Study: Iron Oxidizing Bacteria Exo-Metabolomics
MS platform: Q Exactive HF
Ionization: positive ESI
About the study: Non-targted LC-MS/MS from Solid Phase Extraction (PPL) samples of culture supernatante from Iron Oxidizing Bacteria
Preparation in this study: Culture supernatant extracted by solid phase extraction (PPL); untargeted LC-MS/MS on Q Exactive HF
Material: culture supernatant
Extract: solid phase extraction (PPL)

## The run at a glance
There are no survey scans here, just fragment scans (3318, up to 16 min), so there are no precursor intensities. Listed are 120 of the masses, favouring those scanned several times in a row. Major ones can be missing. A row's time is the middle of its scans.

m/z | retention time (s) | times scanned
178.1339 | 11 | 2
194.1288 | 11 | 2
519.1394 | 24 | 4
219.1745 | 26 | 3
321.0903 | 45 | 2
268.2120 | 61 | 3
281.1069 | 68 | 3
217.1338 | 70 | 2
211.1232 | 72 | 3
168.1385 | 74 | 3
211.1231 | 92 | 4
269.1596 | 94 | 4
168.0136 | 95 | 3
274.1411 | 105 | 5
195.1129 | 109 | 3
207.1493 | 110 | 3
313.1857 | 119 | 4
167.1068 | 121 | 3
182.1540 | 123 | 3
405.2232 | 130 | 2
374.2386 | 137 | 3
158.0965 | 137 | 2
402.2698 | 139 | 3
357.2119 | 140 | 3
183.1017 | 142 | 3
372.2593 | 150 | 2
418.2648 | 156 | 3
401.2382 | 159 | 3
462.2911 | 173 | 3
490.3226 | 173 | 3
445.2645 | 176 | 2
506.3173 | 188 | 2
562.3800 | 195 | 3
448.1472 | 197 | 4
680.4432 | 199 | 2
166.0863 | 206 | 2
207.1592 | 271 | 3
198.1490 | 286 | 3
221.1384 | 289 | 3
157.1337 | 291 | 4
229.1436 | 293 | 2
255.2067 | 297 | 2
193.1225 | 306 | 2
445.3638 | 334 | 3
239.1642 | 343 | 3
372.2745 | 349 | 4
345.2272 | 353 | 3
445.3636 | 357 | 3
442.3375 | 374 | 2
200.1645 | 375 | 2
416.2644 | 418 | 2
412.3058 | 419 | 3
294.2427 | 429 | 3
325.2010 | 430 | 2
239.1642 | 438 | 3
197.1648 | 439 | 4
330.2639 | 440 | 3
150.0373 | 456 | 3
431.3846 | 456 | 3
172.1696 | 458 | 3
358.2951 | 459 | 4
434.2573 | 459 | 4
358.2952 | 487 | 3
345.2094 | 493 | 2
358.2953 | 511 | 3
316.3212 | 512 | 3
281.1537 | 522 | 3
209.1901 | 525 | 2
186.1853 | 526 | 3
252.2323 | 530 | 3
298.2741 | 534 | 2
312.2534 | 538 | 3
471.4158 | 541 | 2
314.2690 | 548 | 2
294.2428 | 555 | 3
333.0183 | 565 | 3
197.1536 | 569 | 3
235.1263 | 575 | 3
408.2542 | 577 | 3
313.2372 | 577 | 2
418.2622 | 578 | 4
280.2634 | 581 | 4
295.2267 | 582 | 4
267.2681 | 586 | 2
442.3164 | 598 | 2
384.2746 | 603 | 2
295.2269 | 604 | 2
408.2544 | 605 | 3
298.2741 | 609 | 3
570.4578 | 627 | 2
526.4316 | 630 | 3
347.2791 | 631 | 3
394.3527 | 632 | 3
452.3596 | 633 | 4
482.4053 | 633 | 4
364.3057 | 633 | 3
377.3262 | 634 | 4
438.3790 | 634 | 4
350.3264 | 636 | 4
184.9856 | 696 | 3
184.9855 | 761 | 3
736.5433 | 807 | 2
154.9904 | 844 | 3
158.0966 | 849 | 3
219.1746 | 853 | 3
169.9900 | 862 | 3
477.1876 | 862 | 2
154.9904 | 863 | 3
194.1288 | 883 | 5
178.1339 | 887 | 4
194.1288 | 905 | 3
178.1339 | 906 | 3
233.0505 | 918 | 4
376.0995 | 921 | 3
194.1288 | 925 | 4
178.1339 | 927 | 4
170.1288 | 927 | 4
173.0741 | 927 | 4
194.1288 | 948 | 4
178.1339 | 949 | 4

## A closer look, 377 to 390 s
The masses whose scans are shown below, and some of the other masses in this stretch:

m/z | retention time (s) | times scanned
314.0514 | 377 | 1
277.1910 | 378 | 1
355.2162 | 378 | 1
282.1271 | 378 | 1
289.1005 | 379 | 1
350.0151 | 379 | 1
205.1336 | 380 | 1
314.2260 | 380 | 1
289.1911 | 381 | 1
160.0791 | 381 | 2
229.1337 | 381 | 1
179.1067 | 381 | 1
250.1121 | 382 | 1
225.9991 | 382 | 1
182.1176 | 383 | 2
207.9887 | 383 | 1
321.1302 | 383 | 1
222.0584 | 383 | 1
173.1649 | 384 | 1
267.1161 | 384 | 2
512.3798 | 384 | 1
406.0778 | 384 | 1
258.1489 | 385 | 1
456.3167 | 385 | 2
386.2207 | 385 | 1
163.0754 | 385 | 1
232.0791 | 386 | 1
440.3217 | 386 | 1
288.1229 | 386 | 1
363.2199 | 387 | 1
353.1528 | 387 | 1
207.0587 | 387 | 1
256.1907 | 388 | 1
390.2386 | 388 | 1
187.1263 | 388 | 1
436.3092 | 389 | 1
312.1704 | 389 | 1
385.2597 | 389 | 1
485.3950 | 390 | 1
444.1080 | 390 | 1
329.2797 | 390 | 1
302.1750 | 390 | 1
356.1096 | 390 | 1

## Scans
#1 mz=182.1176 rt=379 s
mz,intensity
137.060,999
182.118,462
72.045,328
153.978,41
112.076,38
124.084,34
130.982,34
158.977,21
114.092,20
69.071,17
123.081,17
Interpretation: The ion is C10H16NO2+.
Peak formulas, by exact mass: m/z 72.045 C3H6NO+; m/z 137.060 C8H9O2+ (loss of C2H7N); m/z 182.118 C10H16NO2+ precursor

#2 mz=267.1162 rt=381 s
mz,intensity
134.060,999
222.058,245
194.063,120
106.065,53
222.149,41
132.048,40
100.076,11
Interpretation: Tentative composition C13H19N2O2S+. Class: Benzene and substituted derivatives.
Peak formulas, by exact mass: m/z 106.065 C7H8N+; m/z 134.060 C8H8NO+; m/z 194.063 C10H12NOS+ (loss of C3H7NO); m/z 222.058 C11H12NO2S+ (loss of C2H7N)

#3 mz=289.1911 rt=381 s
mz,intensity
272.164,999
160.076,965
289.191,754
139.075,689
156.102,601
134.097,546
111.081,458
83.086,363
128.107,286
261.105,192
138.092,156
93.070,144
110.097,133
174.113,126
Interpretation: Ion C17H25N2O2+, likely [M+H]+ of C17H24N2O2; structure open.
Peak formulas, by exact mass: m/z 83.086 C6H11+; m/z 93.070 C7H9+; m/z 110.097 C7H12N+; m/z 111.081 C7H11O+; m/z 128.107 C7H14NO+; m/z 134.097 C9H12N+; m/z 138.092 C8H12NO+; m/z 139.075 C8H11O2+; m/z 156.102 C8H14NO2+; m/z 160.076 C10H10NO+; m/z 272.164 C17H22NO2+ (loss of NH3); m/z 289.191 C17H25N2O2+ precursor

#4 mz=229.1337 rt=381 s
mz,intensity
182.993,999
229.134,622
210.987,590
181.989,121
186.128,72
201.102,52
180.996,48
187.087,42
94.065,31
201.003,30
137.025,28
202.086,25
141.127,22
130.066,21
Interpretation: Tentative composition C14H17N2O+. This ion alone may not settle the call. Some main peaks are unassigned, so the spectrum may be mixed.

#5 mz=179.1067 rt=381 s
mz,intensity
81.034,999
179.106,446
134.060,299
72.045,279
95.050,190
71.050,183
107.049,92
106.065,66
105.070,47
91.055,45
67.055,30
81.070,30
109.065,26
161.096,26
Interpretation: The ion is C11H15O2+.
Peak formulas, by exact mass: m/z 71.050 C4H7O+; m/z 81.034 C5H5O+ (loss of C6H10O); m/z 91.055 C7H7+ (loss of C4H8O2); m/z 95.050 C6H7O+ (loss of C5H8O); m/z 105.070 C8H9+ (loss of C3H6O2); m/z 107.049 C7H7O+ (loss of C4H8O); m/z 179.106 C11H15O2+ precursor

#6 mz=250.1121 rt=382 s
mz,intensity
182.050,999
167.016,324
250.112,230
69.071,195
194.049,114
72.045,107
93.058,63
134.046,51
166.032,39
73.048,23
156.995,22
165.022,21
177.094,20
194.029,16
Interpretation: [M+H]+ of C11H15N5S; best candidate, uncertain: N-(3-methylbut-2-enyl)-2-methylsulfanyl-7H-purin-6-amine, CSc1nc(NCC=C(C)C)c2[nH]cnc2n1.
Chance of each structure for C11H15N5S [M+H]+: N-(3-methylbut-2-enyl)-2-methylsulfanyl-7H-purin-6-amine, CSc1nc(NCC=C(C)C)c2[nH]cnc2n1: 0.58; other: 0.42
Peak formulas, by exact mass: m/z 69.071 C5H9+; m/z 134.046 C5H4N5+; m/z 182.050 C6H8N5S+ (loss of C5H8); m/z 194.049 C7H8N5S+ (loss of C4H8); m/z 250.112 C11H16N5S+ precursor

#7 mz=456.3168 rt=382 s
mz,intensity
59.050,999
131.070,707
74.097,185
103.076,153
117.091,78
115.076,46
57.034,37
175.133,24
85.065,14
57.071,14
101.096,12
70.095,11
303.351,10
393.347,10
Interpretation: Ion C21H46NO9+, likely [M+NH4]+ of C21H42O9; structure open.
Chance of each structure for C21H42O9 [M+NH4]+: CC(O)COC(C)COC(C)COC(C)COC(C)COC(C)COC(C)C(=O)O (in silico): 0.06; CC(O)COC(C)COC(C)COC(C)COC(C)COC(C)COCCC(=O)O: 0.04; other: 0.90
Peak formulas, by exact mass: m/z 59.050 C3H7O+; m/z 103.076 C5H11O2+; m/z 115.076 C6H11O2+; m/z 117.091 C6H13O2+; m/z 131.070 C6H11O3+

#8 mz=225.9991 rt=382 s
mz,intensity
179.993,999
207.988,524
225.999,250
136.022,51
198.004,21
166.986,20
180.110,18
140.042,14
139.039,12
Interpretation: [M+H]+ of C9H7NO2S2, probably 2-(1,3-benzothiazol-2-ylsulfanyl)acetic acid, O=C(O)CSc1nc2ccccc2s1. Class: Benzothiazoles.
Chance of each structure for C9H7NO2S2 [M+H]+: 2-(1,3-benzothiazol-2-ylsulfanyl)acetic acid, O=C(O)CSc1nc2ccccc2s1: 0.79; other: 0.21
Peak formulas, by exact mass: m/z 136.022 C7H6NS+ from *c1nc2ccccc2s1; m/z 179.993 C8H6NS2+ (loss of CH2O2); m/z 207.988 C9H6NOS2+ (loss of H2O); m/z 225.999 C9H8NO2S2+ precursor

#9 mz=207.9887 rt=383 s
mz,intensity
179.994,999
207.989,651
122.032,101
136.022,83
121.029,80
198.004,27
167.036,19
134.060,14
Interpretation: Comes out with scan 8, and together they fit one molecule, C9H7NO2S2, as [M+H]+ there and [M+H-H2O]+ here. [M+H-H2O]+ of C9H7NO2S2, probably 2-(1,3-benzothiazol-2-ylsulfanyl)acetic acid, O=C(O)CSc1nc2ccccc2s1. Class: Benzothiazoles.
Chance of each structure for C9H7NO2S2 [M+H-H2O]+: 2-(1,3-benzothiazol-2-ylsulfanyl)acetic acid, O=C(O)CSc1nc2ccccc2s1: 0.77; other: 0.23
Peak formulas, by exact mass: m/z 136.022 C7H6NS+ from *c1nc2ccccc2s1; m/z 179.994 C8H6NS2+ (loss of CO); m/z 207.989 C9H6NOS2+ precursor

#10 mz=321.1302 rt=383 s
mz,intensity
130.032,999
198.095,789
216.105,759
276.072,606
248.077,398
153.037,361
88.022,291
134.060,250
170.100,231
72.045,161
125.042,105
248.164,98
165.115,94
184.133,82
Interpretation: Mass differences fit C2H7N to 276.072. Small ions: 72.045 C3H6NO+. Formula: undetermined. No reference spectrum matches.

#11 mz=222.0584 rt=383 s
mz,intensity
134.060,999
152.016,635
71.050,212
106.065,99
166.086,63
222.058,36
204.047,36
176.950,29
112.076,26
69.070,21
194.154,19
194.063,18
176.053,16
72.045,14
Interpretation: Ion C11H12NO2S+, likely [M+H]+ of C11H11NO2S; structure open.
Peak formulas, by exact mass: m/z 71.050 C4H7O+; m/z 106.065 C7H8N+; m/z 134.060 C8H8NO+ (loss of C3H4OS); m/z 152.016 C7H6NOS+ (loss of C4H6O); m/z 222.058 C11H12NO2S+ precursor

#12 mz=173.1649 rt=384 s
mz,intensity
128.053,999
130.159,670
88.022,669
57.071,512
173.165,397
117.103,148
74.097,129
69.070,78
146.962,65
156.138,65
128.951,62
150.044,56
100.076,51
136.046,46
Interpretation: Ion C9H21N2O+, likely [M+H]+ of C9H20N2O; structure open.

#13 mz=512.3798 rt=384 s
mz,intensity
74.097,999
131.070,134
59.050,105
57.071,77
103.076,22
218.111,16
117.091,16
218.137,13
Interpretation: Tentative formulas, best first: C25H54NO9+ 0.80. Assuming C25H54NO9+: fragment formulas: 131.070 C6H11O3+, 59.050 C3H7O+, 57.071 C4H9+. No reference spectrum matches.

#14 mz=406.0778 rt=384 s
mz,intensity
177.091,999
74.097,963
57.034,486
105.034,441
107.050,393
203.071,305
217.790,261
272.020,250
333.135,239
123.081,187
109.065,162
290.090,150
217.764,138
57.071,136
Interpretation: Formula only (level 4): C16H15ClF3N3O4, [M+H]+.
Peak formulas, by exact mass: m/z 57.034 C3H5O+; m/z 57.071 C4H9+; m/z 74.097 C4H12N+; m/z 105.034 C7H5O+; m/z 123.081 C8H11O+; m/z 177.091 C11H13O2+; m/z 203.071 C12H11O3+; m/z 272.020 C11H6ClF3N3+; m/z 290.090 C15H11F3N3+

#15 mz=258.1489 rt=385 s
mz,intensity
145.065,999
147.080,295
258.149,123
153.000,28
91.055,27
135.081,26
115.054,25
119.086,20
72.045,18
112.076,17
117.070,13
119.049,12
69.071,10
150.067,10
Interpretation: The ion is C16H20NO2+.
Peak formulas, by exact mass: m/z 145.065 C10H9O+; m/z 147.080 C10H11O+; m/z 258.149 C16H20NO2+ precursor

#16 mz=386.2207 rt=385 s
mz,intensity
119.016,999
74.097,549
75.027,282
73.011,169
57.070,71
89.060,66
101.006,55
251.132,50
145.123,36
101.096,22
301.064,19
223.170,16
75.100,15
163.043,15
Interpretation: Small ions: 89.060 C4H9O2+, 74.097 C4H12N+, 57.070 C4H9+. Tentative formulas, best first: C16H36NO7S+ 0.23. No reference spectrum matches.

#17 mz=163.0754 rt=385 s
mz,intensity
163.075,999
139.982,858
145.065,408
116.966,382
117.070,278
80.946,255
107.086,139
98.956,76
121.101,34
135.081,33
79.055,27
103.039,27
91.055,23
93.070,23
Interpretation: The ion is C10H11O2+. A better scan would help confirm this.

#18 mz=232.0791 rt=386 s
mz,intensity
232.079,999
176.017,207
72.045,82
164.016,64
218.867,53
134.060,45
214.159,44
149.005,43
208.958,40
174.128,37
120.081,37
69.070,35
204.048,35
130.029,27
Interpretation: Precursor ion composition C13H14NOS+; no structure assigned.
Peak formulas, by exact mass: m/z 69.070 C5H9+; m/z 72.045 C3H6NO+; m/z 120.081 C8H10N+; m/z 134.060 C8H8NO+ (loss of C5H6S); m/z 149.005 C8H5OS+ (loss of C5H9N); m/z 164.016 C8H6NOS+ (loss of C5H8); m/z 176.017 C9H6NOS+ (loss of C4H8); m/z 204.048 C11H10NOS+ (loss of C2H4); m/z 232.079 C13H14NOS+ precursor

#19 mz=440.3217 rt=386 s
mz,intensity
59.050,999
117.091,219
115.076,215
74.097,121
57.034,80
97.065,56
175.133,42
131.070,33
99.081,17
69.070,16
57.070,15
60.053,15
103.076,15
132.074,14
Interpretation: Tentative composition C21H46NO8+.
Peak formulas, by exact mass: m/z 57.034 C3H5O+; m/z 59.050 C3H7O+; m/z 97.065 C6H9O+; m/z 115.076 C6H11O2+; m/z 117.091 C6H13O2+; m/z 175.133 C9H19O3+

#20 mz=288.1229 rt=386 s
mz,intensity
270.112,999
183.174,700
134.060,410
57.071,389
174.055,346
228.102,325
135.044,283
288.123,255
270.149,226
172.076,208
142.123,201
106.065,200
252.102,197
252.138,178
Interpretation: The ion is C16H18NO4+.
Peak formulas, by exact mass: m/z 57.071 C4H9+; m/z 106.065 C7H8N+; m/z 134.060 C8H8NO+; m/z 135.044 C8H7O2+; m/z 172.076 C11H10NO+; m/z 174.055 C10H8NO2+; m/z 228.102 C14H14NO2+ (loss of C2H4O2); m/z 252.102 C16H14NO2+ (loss of 2 H2O); m/z 270.112 C16H16NO3+ (loss of H2O); m/z 288.123 C16H18NO4+ precursor

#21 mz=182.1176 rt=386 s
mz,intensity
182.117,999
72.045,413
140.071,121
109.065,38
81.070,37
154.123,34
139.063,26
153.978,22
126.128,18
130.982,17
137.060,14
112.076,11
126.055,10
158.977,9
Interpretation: The ion is C10H16NO2+.
Peak formulas, by exact mass: m/z 72.045 C3H6NO+; m/z 81.070 C6H9+; m/z 109.065 C7H9O+ (loss of C3H7NO); m/z 126.128 C8H16N+ (loss of C2O2); m/z 140.071 C7H10NO2+ (loss of C3H6); m/z 154.123 C9H16NO+ (loss of CO); m/z 182.117 C10H16NO2+ precursor

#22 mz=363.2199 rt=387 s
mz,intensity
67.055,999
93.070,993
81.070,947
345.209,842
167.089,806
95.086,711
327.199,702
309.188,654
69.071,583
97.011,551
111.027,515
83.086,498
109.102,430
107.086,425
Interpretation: Tentative composition C18H35O5S+.
Peak formulas, by exact mass: m/z 67.055 C5H7+; m/z 69.071 C5H9+; m/z 81.070 C6H9+; m/z 83.086 C6H11+; m/z 93.070 C7H9+; m/z 95.086 C7H11+; m/z 97.011 C5H5S+; m/z 107.086 C8H11+; m/z 109.102 C8H13+; m/z 111.027 C6H7S+; m/z 167.089 C10H15S+

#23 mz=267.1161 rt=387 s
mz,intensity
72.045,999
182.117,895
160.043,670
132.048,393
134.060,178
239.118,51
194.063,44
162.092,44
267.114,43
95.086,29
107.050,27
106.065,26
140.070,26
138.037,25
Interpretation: Small ions: 134.060 C8H8NO+, 72.045 C3H6NO+. Formula: undetermined. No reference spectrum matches.

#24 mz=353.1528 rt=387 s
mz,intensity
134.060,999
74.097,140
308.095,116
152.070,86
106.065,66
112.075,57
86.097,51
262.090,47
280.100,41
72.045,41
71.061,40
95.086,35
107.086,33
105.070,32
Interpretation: Mass differences fit C2H7N to 308.095. Small ions: 134.060 C8H8NO+, 106.065 C7H8N+, 86.097 C5H12N+, 74.097 C4H12N+. Tentative formulas, best first: C17H25N2O4S+ 0.41. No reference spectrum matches.

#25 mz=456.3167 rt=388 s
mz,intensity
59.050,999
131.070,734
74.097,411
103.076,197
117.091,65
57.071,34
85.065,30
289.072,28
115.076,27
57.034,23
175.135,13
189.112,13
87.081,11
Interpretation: The ion is C21H46NO9+.
Peak formulas, by exact mass: m/z 59.050 C3H7O+; m/z 103.076 C5H11O2+; m/z 117.091 C6H13O2+; m/z 131.070 C6H11O3+

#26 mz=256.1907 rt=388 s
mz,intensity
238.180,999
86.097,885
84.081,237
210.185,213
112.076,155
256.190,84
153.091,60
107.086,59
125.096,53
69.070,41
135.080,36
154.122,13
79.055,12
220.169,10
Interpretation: Ion C14H26NO3+, likely [M+H]+ of C14H25NO3; structure open.
Chance of each structure for C14H25NO3 [M+H]+: O=C(O)CCCCCCCC(=O)N1CCCCC1 (in silico): 0.20; other: 0.80
Peak formulas, by exact mass: m/z 69.070 C5H9+; m/z 84.081 C5H10N+; m/z 86.097 C5H12N+; m/z 107.086 C8H11+; m/z 112.076 C6H10NO+; m/z 125.096 C8H13O+; m/z 153.091 C9H13O2+; m/z 210.185 C13H24NO+ (loss of CH2O2); m/z 256.190 C14H26NO3+ precursor

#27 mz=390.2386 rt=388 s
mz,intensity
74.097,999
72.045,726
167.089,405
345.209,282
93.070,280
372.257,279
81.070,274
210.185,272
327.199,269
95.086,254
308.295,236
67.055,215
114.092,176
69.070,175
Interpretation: Small ions: 114.092 C6H12NO+, 95.086 C7H11+, 93.070 C7H9+, 81.070 C6H9+, 74.097 C4H12N+, 72.045 C3H6NO+, 69.070 C5H9+, 67.055 C5H7+. Formula: undetermined. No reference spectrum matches.

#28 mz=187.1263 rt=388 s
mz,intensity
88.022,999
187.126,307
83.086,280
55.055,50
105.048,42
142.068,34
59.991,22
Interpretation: [M+H]+ of C9H18N2S, probably 3-cyclohexyl-1,1-dimethylthiourea, CN(C)C(=S)NC1CCCCC1.
Chance of each structure for C9H18N2S [M+H]+: 3-cyclohexyl-1,1-dimethylthiourea, CN(C)C(=S)NC1CCCCC1: 0.75; other: 0.25
Peak formulas, by exact mass: m/z 55.055 C4H7+; m/z 83.086 C6H11+ from *C1CCCCC1; m/z 88.022 C3H6NS+ (loss of C6H13N); m/z 105.048 C3H9N2S+ (loss of C6H10); m/z 187.126 C9H19N2S+ precursor

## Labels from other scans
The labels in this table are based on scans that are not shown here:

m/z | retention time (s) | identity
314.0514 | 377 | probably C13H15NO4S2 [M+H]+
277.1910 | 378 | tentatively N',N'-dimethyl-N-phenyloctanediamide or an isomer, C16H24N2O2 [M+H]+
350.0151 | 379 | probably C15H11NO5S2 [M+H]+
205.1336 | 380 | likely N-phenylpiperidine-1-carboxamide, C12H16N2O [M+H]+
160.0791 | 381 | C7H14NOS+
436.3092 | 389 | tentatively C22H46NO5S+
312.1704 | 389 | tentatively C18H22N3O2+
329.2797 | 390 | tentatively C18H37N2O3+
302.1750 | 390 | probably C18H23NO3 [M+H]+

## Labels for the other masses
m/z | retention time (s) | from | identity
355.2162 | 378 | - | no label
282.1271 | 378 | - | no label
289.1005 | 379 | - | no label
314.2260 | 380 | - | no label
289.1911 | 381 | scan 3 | probably C17H24N2O2 [M+H]+
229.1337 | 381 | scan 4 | tentatively C14H17N2O+ (the spectrum may be mixed)
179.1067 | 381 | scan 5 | C11H15O2+
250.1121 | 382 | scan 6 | tentatively N-(3-methylbut-2-enyl)-2-methylsulfanyl-7H-purin-6-amine, C11H15N5S [M+H]+
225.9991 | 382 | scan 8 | likely 2-(1,3-benzothiazol-2-ylsulfanyl)acetic acid, C9H7NO2S2 [M+H]+, usually a lab contaminant
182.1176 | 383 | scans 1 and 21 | C10H16NO2+
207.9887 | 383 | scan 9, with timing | probably [M+H-H2O]+ of the molecule that gives 225.9991 (likely 2-(1,3-benzothiazol-2-ylsulfanyl)acetic acid), usually a lab contaminant
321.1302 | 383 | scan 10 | no label
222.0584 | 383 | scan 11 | probably C11H11NO2S [M+H]+
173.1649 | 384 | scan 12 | probably C9H20N2O [M+H]+
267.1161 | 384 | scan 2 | tentatively C13H19N2O2S+
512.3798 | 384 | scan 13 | no label
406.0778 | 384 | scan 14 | probably C16H15ClF3N3O4 [M+H]+
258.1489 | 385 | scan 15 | C16H20NO2+
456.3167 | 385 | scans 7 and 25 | probably C21H42O9 [M+NH4]+
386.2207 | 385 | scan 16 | no label
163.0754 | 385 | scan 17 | probably C10H11O2+
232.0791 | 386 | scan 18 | C13H14NOS+
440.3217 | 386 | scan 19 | tentatively C21H46NO8+
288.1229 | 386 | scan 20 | C16H18NO4+
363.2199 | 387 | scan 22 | tentatively C18H35O5S+
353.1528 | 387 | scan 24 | no label
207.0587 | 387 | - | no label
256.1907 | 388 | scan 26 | probably C14H25NO3 [M+H]+
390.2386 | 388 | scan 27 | no label
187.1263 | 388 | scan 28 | likely 3-cyclohexyl-1,1-dimethylthiourea, C9H18N2S [M+H]+
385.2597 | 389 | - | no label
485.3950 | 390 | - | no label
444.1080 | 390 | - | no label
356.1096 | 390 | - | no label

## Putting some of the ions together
- At 382 s, 2 masses probably come from one molecule, likely 2-(1,3-benzothiazol-2-ylsulfanyl)acetic acid (C9H7NO2S2), usually a lab contaminant: 225.9991 [M+H]+ and 207.9887 [M+H-H2O]+.